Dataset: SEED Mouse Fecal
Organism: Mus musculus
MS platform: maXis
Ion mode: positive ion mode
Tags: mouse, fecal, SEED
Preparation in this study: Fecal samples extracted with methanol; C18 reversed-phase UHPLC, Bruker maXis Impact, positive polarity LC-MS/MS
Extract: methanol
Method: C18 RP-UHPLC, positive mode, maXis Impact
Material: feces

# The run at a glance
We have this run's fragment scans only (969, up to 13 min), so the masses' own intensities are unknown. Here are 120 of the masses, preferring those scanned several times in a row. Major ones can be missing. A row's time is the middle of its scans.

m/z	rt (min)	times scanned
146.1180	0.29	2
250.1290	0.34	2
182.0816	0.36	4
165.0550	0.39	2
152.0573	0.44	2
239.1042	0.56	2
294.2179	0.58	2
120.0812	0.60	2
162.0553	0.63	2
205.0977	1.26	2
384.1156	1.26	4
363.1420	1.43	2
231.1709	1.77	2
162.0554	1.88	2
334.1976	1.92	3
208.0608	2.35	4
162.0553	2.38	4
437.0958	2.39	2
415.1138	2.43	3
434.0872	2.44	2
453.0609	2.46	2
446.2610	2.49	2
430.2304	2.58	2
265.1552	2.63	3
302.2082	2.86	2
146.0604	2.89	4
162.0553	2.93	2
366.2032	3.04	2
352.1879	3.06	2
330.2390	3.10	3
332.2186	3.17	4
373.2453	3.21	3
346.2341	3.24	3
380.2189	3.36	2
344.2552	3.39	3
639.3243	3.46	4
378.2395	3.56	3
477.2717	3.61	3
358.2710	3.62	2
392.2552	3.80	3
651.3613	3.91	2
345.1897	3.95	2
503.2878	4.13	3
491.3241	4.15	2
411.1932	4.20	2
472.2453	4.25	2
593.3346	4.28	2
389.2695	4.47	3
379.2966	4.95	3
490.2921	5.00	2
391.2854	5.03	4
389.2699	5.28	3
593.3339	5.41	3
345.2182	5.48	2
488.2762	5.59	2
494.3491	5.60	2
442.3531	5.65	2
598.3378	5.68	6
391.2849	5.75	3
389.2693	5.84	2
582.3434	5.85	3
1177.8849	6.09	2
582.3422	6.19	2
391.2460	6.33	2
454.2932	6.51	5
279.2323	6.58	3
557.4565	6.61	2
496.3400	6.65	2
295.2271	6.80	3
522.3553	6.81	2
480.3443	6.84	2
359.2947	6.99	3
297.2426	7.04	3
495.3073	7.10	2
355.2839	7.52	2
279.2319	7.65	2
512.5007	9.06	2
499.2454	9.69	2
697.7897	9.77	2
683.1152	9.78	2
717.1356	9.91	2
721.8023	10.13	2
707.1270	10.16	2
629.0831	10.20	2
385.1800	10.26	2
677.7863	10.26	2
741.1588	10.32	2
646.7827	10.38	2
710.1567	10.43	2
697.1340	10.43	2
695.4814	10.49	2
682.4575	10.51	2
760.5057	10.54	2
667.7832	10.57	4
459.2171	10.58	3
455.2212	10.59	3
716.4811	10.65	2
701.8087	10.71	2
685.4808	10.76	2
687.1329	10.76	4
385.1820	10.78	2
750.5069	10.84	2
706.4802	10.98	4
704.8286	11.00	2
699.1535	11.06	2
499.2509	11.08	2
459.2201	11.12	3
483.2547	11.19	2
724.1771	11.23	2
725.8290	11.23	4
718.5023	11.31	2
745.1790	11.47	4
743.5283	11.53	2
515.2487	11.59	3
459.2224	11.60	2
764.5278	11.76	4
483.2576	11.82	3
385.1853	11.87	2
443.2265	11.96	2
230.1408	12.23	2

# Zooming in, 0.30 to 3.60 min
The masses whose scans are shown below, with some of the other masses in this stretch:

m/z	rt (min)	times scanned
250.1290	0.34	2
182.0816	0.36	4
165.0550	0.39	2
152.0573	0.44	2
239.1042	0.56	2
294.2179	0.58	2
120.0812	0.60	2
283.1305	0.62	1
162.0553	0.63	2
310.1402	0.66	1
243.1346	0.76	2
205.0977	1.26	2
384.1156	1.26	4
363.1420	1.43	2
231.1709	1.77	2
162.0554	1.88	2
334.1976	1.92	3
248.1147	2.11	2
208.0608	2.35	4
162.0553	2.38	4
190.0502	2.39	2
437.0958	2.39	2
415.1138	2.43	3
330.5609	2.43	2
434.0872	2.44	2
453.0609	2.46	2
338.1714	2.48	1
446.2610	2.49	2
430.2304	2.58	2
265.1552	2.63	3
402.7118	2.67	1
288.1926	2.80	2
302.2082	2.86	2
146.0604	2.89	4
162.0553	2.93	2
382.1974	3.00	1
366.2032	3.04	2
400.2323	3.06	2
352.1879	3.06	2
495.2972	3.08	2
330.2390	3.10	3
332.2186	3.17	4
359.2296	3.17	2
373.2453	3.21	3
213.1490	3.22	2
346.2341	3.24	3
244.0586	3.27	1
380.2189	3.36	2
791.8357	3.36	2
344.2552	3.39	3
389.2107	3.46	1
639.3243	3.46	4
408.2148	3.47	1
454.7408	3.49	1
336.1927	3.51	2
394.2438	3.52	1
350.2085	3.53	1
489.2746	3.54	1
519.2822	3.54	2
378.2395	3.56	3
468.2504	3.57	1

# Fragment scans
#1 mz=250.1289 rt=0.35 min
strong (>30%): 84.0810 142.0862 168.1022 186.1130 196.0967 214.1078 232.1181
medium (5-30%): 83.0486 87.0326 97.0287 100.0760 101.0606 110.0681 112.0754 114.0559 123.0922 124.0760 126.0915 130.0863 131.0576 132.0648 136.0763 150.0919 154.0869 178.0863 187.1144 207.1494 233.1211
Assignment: Likely formula C10H19NO6 ([M+H]+, ion C10H20NO6+). Confidence 0.89.
Ranked candidates for C10H19NO6 [M+H]+: CC(C)C(NCC1(O)OCC(O)C1O)C(=O)O (in silico), p=0.12 | CC(C)C(NCC(=O)C(O)C(O)CO)C(=O)O, p=0.08 | not listed, p=0.80

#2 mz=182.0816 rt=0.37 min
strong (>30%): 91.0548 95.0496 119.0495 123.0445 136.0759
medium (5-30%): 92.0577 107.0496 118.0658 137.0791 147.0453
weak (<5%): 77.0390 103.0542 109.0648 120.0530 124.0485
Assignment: Assigned ions: 136.0759 C8H10NO+, 91.0548 C7H7+. C9H11NO3, seen as [M+H]+. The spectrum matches Tyrosine, NC(Cc1ccc(O)cc1)C(=O)O (MSI level 2).

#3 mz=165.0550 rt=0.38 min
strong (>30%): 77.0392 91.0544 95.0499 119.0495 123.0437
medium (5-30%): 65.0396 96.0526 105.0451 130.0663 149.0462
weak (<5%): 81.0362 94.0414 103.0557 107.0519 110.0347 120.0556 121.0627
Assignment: Appears at about the same time as scan 2, and together they fit one molecule, C9H11NO3, as [M+H]+ there and [M+H-NH3]+ here. So this ion is probably C9H9O3+.

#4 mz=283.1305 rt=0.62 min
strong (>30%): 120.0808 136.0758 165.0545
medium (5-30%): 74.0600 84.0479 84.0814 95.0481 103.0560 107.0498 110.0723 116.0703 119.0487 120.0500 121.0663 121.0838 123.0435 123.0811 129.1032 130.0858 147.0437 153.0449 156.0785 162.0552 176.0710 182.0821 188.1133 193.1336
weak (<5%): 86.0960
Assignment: Likely formula C13H18N2O5 ([M+H]+, ion C13H19N2O5+). Confidence 0.90. Class: Carboxylic acids and derivatives.
Ranked candidates for C13H18N2O5 [M+H]+: Thr-Tyr, CC(O)C(N)C(=O)NC(Cc1ccc(O)cc1)C(=O)O, p=0.47 | CC(OC(=O)C(N)Cc1ccc(O)cc1)C(N)C(=O)O, p=0.03 | not listed, p=0.50

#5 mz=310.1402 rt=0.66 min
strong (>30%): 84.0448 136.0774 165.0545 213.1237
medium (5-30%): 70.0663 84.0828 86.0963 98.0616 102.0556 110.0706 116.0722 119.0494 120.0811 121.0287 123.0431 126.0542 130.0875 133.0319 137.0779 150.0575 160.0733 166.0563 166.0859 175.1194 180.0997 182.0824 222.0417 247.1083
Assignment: Fragment formulas: 213.1237 C10H17N2O3+, 165.0545 C9H9O3+, 84.0448 C4H6NO+. Ion formula C14H20N3O5+; adduct and structure open. Confidence 1.00.

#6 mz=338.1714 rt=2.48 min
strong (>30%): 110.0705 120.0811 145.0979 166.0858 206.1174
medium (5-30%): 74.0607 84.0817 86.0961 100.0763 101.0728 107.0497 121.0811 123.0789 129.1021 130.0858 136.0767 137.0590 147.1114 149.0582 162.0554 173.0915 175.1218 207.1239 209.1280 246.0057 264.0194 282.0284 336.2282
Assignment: Fragments: 206.1174 C12H16NO2+, 120.0811 C8H10N+. Likely formula C16H23N3O5 ([M+H]+, ion C16H24N3O5+). Confidence 0.94.

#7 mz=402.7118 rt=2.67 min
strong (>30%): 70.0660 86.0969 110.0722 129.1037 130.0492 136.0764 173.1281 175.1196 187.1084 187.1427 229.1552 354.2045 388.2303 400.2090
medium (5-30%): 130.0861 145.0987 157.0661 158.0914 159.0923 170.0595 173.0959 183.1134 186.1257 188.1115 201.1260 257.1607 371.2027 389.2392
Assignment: Small ions: 159.0923 C10H11N2+, 136.0764 C8H10NO+, 86.0969 C5H12N+, 70.0660 C4H8N+. Often a marker: 159.0923 (tryptophan immonium), 136.0764 (tyrosine immonium), 86.0969 (leucine or isoleucine immonium); isomers are possible. Formula: undetermined. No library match.

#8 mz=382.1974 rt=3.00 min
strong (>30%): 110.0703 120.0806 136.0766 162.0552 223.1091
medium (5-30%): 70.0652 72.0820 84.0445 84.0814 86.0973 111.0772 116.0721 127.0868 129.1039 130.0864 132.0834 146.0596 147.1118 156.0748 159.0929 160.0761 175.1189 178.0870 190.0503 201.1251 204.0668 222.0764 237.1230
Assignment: Tentative composition C16H29N3NaO6+. Another ion of the same compound would help confirm this. Confidence 0.70.

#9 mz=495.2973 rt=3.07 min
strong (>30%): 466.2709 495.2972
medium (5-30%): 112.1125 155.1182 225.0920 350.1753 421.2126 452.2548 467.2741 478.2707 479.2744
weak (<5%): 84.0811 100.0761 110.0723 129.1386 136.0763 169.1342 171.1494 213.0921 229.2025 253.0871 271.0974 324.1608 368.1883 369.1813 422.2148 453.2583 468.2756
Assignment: Losses from the precursor: NH3 to 478.2707. Likely formula C28H38N4O4 ([M+H]+, ion C28H39N4O4+). Confidence 0.76.
Ranked candidates for C28H38N4O4 [M+H]+: O=C1CC2NCCCNCCCCN(CCCN1)C(=O)CCc1ccc(O)c(c1)Oc1ccc2cc1 (in silico), p=0.17 | not listed, p=0.83

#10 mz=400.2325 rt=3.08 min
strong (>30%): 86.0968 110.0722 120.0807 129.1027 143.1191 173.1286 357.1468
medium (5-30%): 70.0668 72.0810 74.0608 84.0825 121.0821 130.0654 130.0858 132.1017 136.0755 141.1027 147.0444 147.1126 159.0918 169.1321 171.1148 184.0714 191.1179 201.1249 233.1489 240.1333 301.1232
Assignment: Small ions: 159.0918 C10H11N2+, 143.1191 C7H15N2O+, 120.0807 C8H10N+, 86.0968 C5H12N+, 74.0608 C3H8NO+. Often a marker: 159.0918 (tryptophan immonium), 120.0807 (phenylalanine immonium); isomers are possible. Formula: undetermined. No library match.

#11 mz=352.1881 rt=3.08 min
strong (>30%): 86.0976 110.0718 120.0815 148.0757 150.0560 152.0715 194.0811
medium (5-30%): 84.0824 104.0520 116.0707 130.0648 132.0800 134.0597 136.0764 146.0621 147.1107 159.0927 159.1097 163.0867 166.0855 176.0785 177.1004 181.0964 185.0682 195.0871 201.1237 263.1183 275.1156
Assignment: [M+H]+ of C17H25N3O5; a weak lead is Ser-Val-Phe, CC(C)C(NC(=O)C(N)CO)C(=O)NC(Cc1ccccc1)C(=O)O or something close to it. This scan alone may not settle the call. Confidence 0.51.

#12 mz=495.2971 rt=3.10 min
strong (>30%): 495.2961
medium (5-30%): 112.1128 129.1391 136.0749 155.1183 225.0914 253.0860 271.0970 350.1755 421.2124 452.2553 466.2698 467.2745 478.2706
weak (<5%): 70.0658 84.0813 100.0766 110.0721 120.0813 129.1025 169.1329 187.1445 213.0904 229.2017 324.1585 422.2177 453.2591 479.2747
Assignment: Fragments: 478.2706 C28H36N3O4+, 466.2698 C27H36N3O4+. Likely formula C28H38N4O4 ([M+H]+, ion C28H39N4O4+). Confidence 0.94.
Ranked candidates for C28H38N4O4 [M+H]+: O=C1CC2NCCCNCCCCN(CCCN1)C(=O)CCc1ccc(O)c(c1)Oc1ccc2cc1 (in silico), p=0.14 | O=C1CC2NCCCNCCCCN(CCCN1)C(=O)C(Cc1ccc(O)cc1)c1cc2ccc1O (in silico), p=0.03 | not listed, p=0.83

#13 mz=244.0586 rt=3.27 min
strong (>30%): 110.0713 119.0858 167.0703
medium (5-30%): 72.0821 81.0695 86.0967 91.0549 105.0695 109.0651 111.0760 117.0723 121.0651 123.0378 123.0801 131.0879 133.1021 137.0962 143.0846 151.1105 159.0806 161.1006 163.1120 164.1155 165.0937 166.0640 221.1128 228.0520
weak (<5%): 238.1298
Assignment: Fragments: 167.0703 C9H11O3+, 166.0640 C10H9NNa+, 119.0858 C9H11+, 109.0651 C7H9O+, 105.0695 C8H9+, 91.0549 C7H7+. Tentative composition C11H11NNaO4+. Confidence 0.51.

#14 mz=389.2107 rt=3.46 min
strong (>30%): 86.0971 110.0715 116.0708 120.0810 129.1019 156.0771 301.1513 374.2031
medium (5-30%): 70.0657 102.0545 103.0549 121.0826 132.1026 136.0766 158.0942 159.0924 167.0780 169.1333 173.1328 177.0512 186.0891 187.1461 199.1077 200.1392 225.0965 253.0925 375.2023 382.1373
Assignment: Small ions: 136.0766 C8H10NO+, 120.0810 C8H10N+, 116.0708 C5H10NO2+, 102.0545 C4H8NO2+, 86.0971 C5H12N+. Often a marker: 136.0766 (tyrosine immonium), 120.0810 (phenylalanine immonium), 86.0971 (leucine or isoleucine immonium); isomers are possible. Formula: undetermined. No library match.

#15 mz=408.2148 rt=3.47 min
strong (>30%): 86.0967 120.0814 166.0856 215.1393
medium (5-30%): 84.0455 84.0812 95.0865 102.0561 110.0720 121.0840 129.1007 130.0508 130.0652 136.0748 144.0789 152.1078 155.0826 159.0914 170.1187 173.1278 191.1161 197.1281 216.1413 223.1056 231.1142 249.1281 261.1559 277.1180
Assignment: Fragment formulas: 120.0814 C8H10N+, 86.0967 C5H12N+. Likely formula C20H29N3O6 ([M+H]+, ion C20H30N3O6+). Confidence 0.95.
Ranked candidates for C20H29N3O6 [M+H]+: Ile-Glu-Phe, CCC(C)C(N)C(=O)NC(CCC(=O)O)C(=O)NC(Cc1ccccc1)C(=O)O, p=0.17 | Leu-Glu-Phe, CC(C)CC(N)C(=O)NC(CCC(=O)O)C(=O)NC(Cc1ccccc1)C(=O)O, p=0.13 | not listed, p=0.70

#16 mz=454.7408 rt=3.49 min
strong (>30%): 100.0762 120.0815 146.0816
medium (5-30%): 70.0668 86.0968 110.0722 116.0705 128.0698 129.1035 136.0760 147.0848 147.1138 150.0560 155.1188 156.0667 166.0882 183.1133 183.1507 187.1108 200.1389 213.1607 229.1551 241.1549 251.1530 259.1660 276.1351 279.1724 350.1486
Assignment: Small ions: 156.0667 C7H10NO3+, 146.0816 C6H12NO3+, 120.0815 C8H10N+, 100.0762 C5H10NO+, 86.0968 C5H12N+. Often a marker: 120.0815 (phenylalanine immonium), 86.0968 (leucine or isoleucine immonium); isomers are possible. Formula: undetermined. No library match.

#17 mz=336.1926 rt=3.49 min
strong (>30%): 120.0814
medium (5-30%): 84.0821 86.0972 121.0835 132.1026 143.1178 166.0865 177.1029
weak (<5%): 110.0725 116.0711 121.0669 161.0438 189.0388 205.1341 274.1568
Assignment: Fragment formulas: 177.1029 C10H13N2O+, 143.1178 C7H15N2O+, 120.0814 C8H10N+, 86.0972 C5H12N+. [M+H]+ of C17H25N3O4; a weak lead is Gly-Leu-Phe, CC(C)CC(NC(=O)CN)C(=O)NC(Cc1ccccc1)C(=O)O or something close to it. Confidence 0.52.
Ranked candidates for C17H25N3O4 [M+H]+: Gly-Leu-Phe, CC(C)CC(NC(=O)CN)C(=O)NC(Cc1ccccc1)C(=O)O, p=0.19 | Leu-Gly-Phe, CC(C)CC(N)C(=O)NCC(=O)NC(Cc1ccccc1)C(=O)O, p=0.06 | Gly-Ile-Phe, CCC(C)C(NC(=O)CN)C(=O)NC(Cc1ccccc1)C(=O)O, p=0.06 | Gly-Phe-Leu, CC(C)CC(NC(=O)C(Cc1ccccc1)NC(=O)CN)C(=O)O, p=0.03 | not listed, p=0.66

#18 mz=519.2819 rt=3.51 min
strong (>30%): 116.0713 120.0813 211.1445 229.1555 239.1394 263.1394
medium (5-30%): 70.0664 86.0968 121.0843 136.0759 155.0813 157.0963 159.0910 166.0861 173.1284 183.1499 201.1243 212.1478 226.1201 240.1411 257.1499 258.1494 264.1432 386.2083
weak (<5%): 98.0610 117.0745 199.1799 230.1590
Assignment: Likely formula C26H38N4O7 ([M+H]+, ion C26H39N4O7+). Confidence 0.89. Class: Carboxylic acids and derivatives.

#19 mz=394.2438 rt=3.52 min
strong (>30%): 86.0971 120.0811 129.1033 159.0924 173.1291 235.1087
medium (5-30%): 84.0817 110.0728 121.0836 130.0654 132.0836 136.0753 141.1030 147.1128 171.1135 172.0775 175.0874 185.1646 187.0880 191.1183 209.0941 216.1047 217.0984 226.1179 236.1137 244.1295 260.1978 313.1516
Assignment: Small ions: 130.0654 C9H8N+, 129.1033 C6H13N2O+, 120.0811 C8H10N+, 86.0971 C5H12N+, 84.0817 C5H10N+. Often a marker: 130.0654 (indole methylene), 120.0811 (phenylalanine immonium), 86.0971 (leucine or isoleucine immonium); isomers are possible. Formula: undetermined. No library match.

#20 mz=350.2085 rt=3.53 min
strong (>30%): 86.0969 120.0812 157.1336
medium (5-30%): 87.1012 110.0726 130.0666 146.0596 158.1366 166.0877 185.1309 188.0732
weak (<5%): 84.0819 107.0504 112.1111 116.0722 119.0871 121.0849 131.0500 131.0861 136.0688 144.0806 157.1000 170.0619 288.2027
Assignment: [M+H]+ of C18H27N3O4; a weak lead is Ile-Ala-Phe, CCC(C)C(N)C(=O)NC(C)C(=O)NC(Cc1ccccc1)C(=O)O or something close to it. Confidence 0.68. Class: Polypeptides.

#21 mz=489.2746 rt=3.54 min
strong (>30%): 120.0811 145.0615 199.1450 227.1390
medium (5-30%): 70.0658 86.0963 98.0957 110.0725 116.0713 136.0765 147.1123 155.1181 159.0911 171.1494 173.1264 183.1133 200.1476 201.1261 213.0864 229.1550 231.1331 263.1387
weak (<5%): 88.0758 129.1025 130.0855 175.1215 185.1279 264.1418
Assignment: Small ions: 136.0765 C8H10NO+, 120.0811 C8H10N+, 116.0713 C5H10NO2+, 98.0957 C6H12N+, 86.0963 C5H12N+. Often a marker: 120.0811 (phenylalanine immonium), 86.0963 (leucine or isoleucine immonium); isomers are possible. Tentative formulas, best first: C30H37N2O4+ 0.19. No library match.

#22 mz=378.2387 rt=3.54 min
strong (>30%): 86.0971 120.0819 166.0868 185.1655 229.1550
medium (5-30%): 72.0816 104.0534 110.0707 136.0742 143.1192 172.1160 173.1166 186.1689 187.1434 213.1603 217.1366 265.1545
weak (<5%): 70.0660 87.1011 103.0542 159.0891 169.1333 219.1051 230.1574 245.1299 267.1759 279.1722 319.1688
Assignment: Fragment formulas: 229.1550 C11H21N2O3+, 185.1655 C10H21N2O+, 166.0868 C9H12NO2+, 120.0819 C8H10N+, 86.0971 C5H12N+, 72.0816 C4H10N+. Likely formula C20H31N3O4 ([M+H]+, ion C20H32N3O4+). Confidence 0.94. Class: Polypeptides.
Ranked candidates for C20H31N3O4 [M+H]+: Val-Leu-Phe, CC(C)CC(NC(=O)C(N)C(C)C)C(=O)NC(Cc1ccccc1)C(=O)O, p=0.19 | Val-Ile-Phe, CCC(C)C(NC(=O)C(N)C(C)C)C(=O)NC(Cc1ccccc1)C(=O)O, p=0.08 | not listed, p=0.73

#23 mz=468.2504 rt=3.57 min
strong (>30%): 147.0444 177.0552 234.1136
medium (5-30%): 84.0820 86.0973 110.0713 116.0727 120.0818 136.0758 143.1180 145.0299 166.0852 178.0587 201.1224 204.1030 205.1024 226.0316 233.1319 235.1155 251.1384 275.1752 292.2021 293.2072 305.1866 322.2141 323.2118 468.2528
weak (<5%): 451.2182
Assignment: [M+H]+ of C26H33N3O5; a weak lead is COc1cc(C=CC(=O)NCCCCNCCCNC(=O)C=Cc2ccc(O)cc2)ccc1O or something close to it. Confidence 0.52.
Ranked candidates for C26H33N3O5 [M+H]+: COc1cc(C=CC(=O)NCCCCNCCCNC(=O)C=Cc2ccc(O)cc2)ccc1O, p=0.06 | COc1cc(C=CC(=O)NCCCNCCCCNC(=O)C=Cc2ccc(O)cc2)ccc1O, p=0.05 | COc1cc(C=CC(=O)N(CCCCN)CCCNC(=O)C=Cc2ccc(O)cc2)ccc1O, p=0.04 | COc1cc(C=CC(=O)N(CCCN)CCCCNC(=O)C=Cc2ccc(O)cc2)ccc1O, p=0.04 | COc1cc(C=CC(=O)NCCCN(CCCCN)C(=O)C=Cc2ccc(O)cc2)ccc1O, p=0.03 | not listed, p=0.78

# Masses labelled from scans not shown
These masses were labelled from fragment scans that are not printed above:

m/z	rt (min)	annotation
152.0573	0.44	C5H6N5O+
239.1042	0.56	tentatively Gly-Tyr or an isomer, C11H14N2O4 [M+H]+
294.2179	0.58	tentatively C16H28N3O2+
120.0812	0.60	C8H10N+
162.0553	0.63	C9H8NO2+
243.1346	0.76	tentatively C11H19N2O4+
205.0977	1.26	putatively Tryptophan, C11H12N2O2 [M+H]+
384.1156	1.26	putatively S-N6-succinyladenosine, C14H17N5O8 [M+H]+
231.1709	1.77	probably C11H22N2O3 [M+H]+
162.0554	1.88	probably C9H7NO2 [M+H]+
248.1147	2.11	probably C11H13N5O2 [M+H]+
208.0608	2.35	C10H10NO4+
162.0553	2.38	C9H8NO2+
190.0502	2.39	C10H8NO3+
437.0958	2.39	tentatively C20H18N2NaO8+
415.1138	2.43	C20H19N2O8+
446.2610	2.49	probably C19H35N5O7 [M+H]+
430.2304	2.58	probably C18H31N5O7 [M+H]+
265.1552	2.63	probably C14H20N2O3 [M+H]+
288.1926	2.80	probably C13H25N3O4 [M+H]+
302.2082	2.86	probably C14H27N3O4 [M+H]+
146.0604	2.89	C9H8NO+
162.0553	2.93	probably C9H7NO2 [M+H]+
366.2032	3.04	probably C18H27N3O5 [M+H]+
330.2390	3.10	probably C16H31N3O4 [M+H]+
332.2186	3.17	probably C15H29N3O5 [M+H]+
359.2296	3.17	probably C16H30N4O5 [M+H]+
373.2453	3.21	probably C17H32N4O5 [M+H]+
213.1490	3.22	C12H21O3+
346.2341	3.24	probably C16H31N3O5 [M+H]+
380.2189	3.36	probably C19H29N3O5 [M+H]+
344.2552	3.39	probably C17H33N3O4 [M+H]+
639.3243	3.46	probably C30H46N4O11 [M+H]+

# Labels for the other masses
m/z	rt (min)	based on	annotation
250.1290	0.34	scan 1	probably C10H19NO6 [M+H]+
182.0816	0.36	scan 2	putatively Tyrosine, C9H11NO3 [M+H]+
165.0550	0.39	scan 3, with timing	probably [M+H-NH3]+ of the molecule that gives 182.0816 (putatively Tyrosine)
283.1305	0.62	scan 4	probably C13H18N2O5 [M+H]+
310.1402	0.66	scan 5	C14H20N3O5+
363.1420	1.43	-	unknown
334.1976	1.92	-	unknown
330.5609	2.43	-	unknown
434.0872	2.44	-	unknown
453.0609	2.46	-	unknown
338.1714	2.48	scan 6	probably C16H23N3O5 [M+H]+
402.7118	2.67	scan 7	unknown
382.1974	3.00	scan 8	tentatively C16H29N3NaO6+
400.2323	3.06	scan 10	unknown
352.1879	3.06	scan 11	tentatively Ser-Val-Phe or an isomer, C17H25N3O5 [M+H]+
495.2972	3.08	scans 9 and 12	probably C28H38N4O4 [M+H]+
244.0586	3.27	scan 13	tentatively C11H11NNaO4+
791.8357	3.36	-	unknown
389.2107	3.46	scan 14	unknown
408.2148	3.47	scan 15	probably C20H29N3O6 [M+H]+
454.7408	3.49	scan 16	unknown
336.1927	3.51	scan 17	tentatively Gly-Leu-Phe or an isomer, C17H25N3O4 [M+H]+
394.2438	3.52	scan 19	unknown
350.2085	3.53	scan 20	tentatively Ile-Ala-Phe or an isomer, C18H27N3O4 [M+H]+
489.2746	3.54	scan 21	unknown
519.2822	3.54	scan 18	probably C26H38N4O7 [M+H]+
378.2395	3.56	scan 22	probably C20H31N3O4 [M+H]+
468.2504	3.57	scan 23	tentatively COc1cc(C=CC(=O)NCCCCNCCCNC(=O)C=Cc2ccc(O)cc2)ccc1O or an isomer, C26H33N3O5 [M+H]+

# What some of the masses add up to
- At 0.36 min, 2 masses probably come from one molecule, putatively Tyrosine (C9H11NO3): 182.0816 [M+H]+ and 165.0550 [M+H-NH3]+.